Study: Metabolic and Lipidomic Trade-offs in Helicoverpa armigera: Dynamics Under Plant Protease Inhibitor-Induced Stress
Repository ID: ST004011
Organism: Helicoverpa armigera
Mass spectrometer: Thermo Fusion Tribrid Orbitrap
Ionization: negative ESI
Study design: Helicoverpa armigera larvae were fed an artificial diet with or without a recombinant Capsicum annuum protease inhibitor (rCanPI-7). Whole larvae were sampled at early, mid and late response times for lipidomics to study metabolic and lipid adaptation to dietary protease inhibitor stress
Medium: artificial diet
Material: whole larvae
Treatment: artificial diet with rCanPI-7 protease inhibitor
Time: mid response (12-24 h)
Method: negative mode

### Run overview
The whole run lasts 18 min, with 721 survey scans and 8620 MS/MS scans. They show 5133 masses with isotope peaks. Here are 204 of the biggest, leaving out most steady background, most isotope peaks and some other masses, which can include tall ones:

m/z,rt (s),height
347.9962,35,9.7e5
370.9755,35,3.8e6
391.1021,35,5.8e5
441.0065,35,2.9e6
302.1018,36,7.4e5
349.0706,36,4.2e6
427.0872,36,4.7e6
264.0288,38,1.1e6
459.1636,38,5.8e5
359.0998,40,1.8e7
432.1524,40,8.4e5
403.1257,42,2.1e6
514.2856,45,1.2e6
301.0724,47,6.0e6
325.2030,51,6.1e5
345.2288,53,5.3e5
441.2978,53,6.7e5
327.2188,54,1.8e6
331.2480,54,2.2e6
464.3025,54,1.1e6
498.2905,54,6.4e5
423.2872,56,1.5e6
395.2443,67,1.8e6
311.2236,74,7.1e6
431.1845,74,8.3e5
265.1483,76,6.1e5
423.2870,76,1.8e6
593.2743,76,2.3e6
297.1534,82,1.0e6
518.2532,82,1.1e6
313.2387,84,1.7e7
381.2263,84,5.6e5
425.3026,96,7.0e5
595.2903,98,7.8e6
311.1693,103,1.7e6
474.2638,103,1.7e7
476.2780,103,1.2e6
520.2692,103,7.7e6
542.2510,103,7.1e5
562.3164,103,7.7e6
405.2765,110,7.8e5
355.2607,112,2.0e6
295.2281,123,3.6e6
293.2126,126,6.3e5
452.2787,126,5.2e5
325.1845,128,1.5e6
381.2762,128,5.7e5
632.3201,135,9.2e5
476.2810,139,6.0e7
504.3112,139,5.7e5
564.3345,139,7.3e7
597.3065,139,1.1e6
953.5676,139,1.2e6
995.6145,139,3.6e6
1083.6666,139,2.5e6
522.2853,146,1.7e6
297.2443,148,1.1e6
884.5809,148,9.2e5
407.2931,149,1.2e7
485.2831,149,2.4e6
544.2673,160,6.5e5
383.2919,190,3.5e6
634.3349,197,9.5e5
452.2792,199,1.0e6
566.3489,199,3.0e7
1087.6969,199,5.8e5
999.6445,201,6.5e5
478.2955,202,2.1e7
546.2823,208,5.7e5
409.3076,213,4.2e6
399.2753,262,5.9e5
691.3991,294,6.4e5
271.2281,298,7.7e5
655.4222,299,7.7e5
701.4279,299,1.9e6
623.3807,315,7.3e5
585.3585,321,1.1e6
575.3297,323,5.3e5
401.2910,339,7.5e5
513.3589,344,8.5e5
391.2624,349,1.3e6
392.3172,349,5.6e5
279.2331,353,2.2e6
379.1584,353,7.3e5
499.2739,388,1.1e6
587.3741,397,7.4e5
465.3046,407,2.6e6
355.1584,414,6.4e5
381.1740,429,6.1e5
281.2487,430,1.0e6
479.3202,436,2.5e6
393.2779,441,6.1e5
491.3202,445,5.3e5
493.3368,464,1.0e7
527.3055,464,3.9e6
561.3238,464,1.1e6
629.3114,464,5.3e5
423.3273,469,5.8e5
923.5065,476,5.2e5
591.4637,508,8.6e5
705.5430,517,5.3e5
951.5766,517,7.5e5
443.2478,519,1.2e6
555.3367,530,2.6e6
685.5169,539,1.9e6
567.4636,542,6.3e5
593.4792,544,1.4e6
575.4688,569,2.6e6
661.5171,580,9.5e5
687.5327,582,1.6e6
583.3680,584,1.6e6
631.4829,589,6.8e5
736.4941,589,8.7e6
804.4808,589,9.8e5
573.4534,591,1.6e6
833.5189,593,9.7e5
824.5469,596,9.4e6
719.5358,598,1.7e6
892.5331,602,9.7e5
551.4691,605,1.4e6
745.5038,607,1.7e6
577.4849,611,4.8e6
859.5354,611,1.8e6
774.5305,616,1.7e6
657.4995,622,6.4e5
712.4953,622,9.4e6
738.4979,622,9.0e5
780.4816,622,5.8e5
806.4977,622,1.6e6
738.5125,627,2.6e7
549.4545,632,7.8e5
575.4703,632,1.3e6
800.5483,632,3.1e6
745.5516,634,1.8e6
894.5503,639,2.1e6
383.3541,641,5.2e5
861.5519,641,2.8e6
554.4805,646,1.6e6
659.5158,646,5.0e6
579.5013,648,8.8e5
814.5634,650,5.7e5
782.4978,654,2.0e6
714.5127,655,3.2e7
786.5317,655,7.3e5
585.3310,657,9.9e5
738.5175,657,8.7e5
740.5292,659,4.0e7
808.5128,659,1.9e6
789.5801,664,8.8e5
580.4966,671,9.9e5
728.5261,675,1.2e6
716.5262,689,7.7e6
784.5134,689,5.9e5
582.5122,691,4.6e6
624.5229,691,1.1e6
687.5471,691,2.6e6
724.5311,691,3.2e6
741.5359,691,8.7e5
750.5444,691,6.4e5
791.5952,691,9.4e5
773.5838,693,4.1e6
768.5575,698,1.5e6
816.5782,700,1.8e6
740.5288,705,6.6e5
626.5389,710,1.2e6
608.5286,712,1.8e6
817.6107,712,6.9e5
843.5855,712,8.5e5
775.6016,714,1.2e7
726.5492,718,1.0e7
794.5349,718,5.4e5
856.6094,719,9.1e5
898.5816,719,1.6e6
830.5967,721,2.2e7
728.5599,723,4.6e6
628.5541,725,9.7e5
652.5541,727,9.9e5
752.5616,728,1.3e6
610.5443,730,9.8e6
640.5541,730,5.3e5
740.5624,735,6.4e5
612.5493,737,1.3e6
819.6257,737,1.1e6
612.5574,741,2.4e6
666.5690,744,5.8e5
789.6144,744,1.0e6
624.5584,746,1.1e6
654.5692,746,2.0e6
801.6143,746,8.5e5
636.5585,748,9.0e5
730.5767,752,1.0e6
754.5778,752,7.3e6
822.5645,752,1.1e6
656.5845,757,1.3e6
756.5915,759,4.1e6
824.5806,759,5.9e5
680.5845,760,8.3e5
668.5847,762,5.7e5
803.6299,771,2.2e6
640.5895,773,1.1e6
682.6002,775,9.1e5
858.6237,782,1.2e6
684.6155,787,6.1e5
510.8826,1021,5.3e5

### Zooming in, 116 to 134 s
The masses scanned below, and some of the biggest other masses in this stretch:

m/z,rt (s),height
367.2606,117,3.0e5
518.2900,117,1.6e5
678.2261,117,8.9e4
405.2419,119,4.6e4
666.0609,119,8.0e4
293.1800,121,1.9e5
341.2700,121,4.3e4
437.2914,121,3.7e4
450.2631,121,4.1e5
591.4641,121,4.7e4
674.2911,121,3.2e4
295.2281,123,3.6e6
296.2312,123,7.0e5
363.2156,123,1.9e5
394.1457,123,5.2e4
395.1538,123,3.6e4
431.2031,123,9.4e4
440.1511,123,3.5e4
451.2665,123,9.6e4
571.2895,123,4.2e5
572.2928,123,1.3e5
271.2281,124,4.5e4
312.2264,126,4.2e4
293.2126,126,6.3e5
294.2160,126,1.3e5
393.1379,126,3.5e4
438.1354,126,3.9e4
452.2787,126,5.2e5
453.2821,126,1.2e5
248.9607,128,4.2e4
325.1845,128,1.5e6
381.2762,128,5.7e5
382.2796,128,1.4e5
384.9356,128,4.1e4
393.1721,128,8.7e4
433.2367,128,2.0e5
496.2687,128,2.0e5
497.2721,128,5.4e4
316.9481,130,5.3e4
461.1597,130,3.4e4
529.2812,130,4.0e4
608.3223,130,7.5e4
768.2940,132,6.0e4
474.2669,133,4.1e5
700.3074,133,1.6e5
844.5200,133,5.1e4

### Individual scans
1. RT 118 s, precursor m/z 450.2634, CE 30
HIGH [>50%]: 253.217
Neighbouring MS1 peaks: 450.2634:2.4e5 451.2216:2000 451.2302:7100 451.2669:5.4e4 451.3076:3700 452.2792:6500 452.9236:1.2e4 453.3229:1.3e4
Tentatively the lipid LPE 16:1 (C21H42NO7P, [M-H]-).
Peaks: 253.217: C16H29O2- loss of C5H12NO5P

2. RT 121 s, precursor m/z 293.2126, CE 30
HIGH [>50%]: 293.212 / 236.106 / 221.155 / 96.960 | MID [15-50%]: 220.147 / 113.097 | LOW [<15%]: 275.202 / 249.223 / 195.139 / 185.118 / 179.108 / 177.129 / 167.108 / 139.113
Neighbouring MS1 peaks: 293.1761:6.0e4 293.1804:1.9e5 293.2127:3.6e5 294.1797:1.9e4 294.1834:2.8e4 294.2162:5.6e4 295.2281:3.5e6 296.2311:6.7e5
The ion is C18H29O3-. Class: Fatty Acyls.
Peaks: 293.212: C18H29O3- (precursor) | 249.223: C17H29O- loss of CO2 | 221.155: C14H21O2- loss of C4H8O | 220.147: C14H20O2-• | 195.139: C12H19O2- loss of C6H10O | 185.118: C10H17O3- loss of C8H12 | 179.108: C11H15O2- loss of C7H14O | 167.108: C10H15O2- loss of C8H14O | 139.113: C9H15O- loss of C9H14O2 | 113.097: C7H13O- loss of C11H16O2

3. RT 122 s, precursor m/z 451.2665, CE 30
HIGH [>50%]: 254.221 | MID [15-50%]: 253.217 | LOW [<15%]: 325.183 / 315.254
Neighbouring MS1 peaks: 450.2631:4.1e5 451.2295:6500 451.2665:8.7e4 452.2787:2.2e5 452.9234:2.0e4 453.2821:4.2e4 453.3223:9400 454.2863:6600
The ion is C21H41NO7P-. What was isolated is the M+1 isotope of that ion.

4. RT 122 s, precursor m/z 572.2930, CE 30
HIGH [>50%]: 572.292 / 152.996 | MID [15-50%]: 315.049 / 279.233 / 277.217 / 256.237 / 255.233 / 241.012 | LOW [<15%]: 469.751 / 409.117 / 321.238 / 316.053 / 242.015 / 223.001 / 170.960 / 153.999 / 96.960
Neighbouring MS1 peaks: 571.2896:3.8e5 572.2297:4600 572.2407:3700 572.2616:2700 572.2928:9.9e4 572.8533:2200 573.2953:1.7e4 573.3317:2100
The ion is C25H48O12P-. Class: Glycerophospholipids. What was isolated is the M+1 isotope of that ion.

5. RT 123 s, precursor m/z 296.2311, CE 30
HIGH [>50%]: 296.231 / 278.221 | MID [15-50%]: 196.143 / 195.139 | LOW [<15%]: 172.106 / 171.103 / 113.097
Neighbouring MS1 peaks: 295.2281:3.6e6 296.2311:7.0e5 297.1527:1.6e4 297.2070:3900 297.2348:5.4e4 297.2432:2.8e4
Best ion formula, uncertain: C18H31O3-. What was isolated is the M+1 isotope of that ion.

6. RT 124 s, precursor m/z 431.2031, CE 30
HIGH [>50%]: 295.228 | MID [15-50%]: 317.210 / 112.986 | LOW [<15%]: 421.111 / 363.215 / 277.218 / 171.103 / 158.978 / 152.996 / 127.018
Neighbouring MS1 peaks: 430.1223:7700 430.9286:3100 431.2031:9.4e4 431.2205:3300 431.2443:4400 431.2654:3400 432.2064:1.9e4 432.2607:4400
Reads as magnesium adduct ion (MgC15H36N2O8Cl-).

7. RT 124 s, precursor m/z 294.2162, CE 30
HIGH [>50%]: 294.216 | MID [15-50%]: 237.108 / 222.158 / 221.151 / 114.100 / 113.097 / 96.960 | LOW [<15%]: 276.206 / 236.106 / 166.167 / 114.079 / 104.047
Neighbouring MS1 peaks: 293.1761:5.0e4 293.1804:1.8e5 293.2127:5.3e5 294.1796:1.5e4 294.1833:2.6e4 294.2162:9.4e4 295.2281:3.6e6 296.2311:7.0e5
The ion is C18H29O3-. What was isolated is the M+1 isotope of that ion.

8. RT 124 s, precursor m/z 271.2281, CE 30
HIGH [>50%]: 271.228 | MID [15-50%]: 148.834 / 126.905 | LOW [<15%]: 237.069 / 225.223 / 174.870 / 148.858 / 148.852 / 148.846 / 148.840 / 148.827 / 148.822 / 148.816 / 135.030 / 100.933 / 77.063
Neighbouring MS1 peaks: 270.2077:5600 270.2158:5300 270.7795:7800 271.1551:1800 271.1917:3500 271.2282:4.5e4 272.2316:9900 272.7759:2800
The ion is C16H31O3-. This scan alone may not settle the call. Some main peaks are unassigned, so the spectrum may be mixed.

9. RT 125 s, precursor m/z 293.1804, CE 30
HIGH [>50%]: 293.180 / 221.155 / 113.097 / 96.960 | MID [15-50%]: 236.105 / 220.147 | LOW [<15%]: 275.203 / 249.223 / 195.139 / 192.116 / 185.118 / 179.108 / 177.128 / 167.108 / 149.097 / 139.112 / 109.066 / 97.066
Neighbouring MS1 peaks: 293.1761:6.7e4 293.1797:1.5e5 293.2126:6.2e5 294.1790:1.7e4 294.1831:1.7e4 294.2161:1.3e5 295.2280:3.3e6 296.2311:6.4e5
Tentatively Myristyl sulfate, CCCCCCCCCCCCCCOS(=O)(=O)O or a related isomer (C14H30O4S, [M-H]-). Class: Organic sulfuric acids and derivatives. The spectrum may be mixed.
Peaks: 293.180: C14H29O4S- (precursor) | 221.155: C14H21O2- | 195.139: C12H19O2- | 185.118: C10H17O3- | 179.108: C11H15O2- | 149.097: C10H13O- | 139.112: C9H15O- | 113.097: C7H13O- loss of C7H16O3S | 96.960: HO4S- loss of C14H28

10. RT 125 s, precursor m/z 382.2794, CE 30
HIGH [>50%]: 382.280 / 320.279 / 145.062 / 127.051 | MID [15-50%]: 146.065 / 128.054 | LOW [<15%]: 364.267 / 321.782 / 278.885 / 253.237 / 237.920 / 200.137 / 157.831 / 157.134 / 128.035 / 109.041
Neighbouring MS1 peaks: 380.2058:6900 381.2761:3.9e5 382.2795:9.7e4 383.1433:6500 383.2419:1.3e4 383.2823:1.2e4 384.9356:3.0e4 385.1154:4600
The ion is C21H37N2O4-. Class: Carboxylic acids and derivatives. What was isolated is the M+1 isotope of that ion.

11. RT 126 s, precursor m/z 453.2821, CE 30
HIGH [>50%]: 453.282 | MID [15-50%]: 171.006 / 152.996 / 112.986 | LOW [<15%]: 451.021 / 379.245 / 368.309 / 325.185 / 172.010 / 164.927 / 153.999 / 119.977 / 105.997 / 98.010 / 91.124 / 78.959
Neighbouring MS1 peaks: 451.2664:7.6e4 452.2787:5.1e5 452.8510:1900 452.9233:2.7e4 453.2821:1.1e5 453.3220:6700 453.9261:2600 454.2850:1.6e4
The ion is C21H43NO7P-. Class: Glycerophospholipids. What was isolated is the M+1 isotope of that ion.

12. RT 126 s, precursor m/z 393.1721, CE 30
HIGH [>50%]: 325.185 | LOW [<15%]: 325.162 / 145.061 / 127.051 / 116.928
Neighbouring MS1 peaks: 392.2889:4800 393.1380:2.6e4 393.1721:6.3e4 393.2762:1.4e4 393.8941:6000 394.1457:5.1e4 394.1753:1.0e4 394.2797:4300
C19H30NaO5S-; most likely C18H30O3S as [M-H+HCOONa]-. No structure assigned. This ion alone may not settle the call.
Peaks: 325.185: C18H29O3S- loss of CHNaO2

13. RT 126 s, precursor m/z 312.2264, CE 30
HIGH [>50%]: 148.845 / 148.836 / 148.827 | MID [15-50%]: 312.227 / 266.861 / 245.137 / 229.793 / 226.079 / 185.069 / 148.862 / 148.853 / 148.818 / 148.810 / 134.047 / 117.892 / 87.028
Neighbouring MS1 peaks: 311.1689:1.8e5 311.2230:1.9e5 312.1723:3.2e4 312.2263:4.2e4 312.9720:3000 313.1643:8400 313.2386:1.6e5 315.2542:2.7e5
The ion is C18H31O4-. What was isolated is the M+1 isotope of that ion.

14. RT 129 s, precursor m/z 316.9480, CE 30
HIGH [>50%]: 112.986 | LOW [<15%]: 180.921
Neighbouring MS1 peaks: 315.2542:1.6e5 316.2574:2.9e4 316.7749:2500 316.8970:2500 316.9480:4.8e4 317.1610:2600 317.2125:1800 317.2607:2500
Reads as inorganic or metal-containing ion.

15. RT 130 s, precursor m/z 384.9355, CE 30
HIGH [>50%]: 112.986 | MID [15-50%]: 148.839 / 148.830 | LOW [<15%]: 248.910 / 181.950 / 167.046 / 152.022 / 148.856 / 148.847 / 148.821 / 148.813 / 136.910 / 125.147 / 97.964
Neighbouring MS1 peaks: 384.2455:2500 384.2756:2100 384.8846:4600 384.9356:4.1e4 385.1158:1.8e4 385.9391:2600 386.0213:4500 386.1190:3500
Reads as inorganic or metal-containing ion.

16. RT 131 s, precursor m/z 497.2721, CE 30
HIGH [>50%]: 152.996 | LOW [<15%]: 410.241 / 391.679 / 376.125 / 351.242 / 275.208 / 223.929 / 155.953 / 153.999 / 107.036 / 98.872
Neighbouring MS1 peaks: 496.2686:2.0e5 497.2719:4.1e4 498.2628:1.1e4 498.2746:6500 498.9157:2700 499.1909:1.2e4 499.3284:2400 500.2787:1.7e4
The ion is C22H43NO9P-. Class: Glycerophospholipids. What was isolated is the M+1 isotope of that ion.

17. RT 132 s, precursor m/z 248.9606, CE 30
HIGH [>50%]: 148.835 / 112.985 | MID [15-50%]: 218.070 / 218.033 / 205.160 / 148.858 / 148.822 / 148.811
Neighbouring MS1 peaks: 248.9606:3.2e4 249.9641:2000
Reads as inorganic or metal-containing ion.

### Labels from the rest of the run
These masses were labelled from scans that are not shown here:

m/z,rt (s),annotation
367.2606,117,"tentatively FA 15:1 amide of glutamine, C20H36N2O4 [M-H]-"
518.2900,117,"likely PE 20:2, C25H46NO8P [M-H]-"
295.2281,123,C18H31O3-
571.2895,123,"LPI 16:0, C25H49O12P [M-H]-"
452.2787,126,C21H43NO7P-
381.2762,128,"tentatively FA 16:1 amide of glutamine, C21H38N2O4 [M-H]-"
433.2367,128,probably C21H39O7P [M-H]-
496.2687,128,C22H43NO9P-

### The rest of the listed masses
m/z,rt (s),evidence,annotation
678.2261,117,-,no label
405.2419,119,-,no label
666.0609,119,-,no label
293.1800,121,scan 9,"tentatively Myristyl sulfate or an isomer, C14H30O4S [M-H]- (the spectrum may be mixed), usually a lab contaminant"
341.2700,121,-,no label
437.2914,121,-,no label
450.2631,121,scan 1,"tentatively LPE 16:1, C21H42NO7P [M-H]-"
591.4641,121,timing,probably [2M-H]- of the molecule that gives 295.2281 (C18H32O3)
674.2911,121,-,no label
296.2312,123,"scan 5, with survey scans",probably an isotope peak of 295.2281
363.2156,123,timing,probably [M-H+HCOONa]- of the molecule that gives 295.2281 (C18H32O3)
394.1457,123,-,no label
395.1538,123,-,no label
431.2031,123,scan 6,probably a magnesium adduct ion
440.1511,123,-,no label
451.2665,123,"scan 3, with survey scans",probably an isotope peak of 450.2631
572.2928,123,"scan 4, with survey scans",probably an isotope peak of 571.2895
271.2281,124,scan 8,probably C16H31O3- (the spectrum may be mixed)
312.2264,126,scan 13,perhaps an isotope peak of C18H31O4-
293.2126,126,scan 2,C18H29O3-
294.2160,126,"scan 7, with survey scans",probably an isotope peak of 293.2126
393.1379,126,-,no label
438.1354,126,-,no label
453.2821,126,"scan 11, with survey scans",probably an isotope peak of 452.2787
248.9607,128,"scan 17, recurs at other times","probably an inorganic or metal-containing ion (perhaps background, or a peak's tail)"
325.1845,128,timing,probably [M-H]- of the molecule that gives 393.1721 (C18H30O3S)
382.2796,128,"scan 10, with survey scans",probably an isotope peak of 381.2762
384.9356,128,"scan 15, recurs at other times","probably an inorganic or metal-containing ion (perhaps background, or a peak's tail)"
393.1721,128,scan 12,probably C18H30O3S [M-H+HCOONa]-
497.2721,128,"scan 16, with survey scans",probably an isotope peak of 496.2687
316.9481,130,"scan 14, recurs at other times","probably an inorganic or metal-containing ion (perhaps background, or a peak's tail)"
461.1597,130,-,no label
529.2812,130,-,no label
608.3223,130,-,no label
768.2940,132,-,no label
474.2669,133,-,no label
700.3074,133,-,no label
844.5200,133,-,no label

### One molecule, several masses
- At 123 s, 3 masses probably come from one molecule, C18H32O3: 295.2281 [M-H]-, 363.2156 [M-H+HCOONa]- and 591.4641 [2M-H]-.
- At 128 s, 2 masses probably come from one molecule, C18H30O3S: 393.1721 [M-H+HCOONa]- and 325.1845 [M-H]-.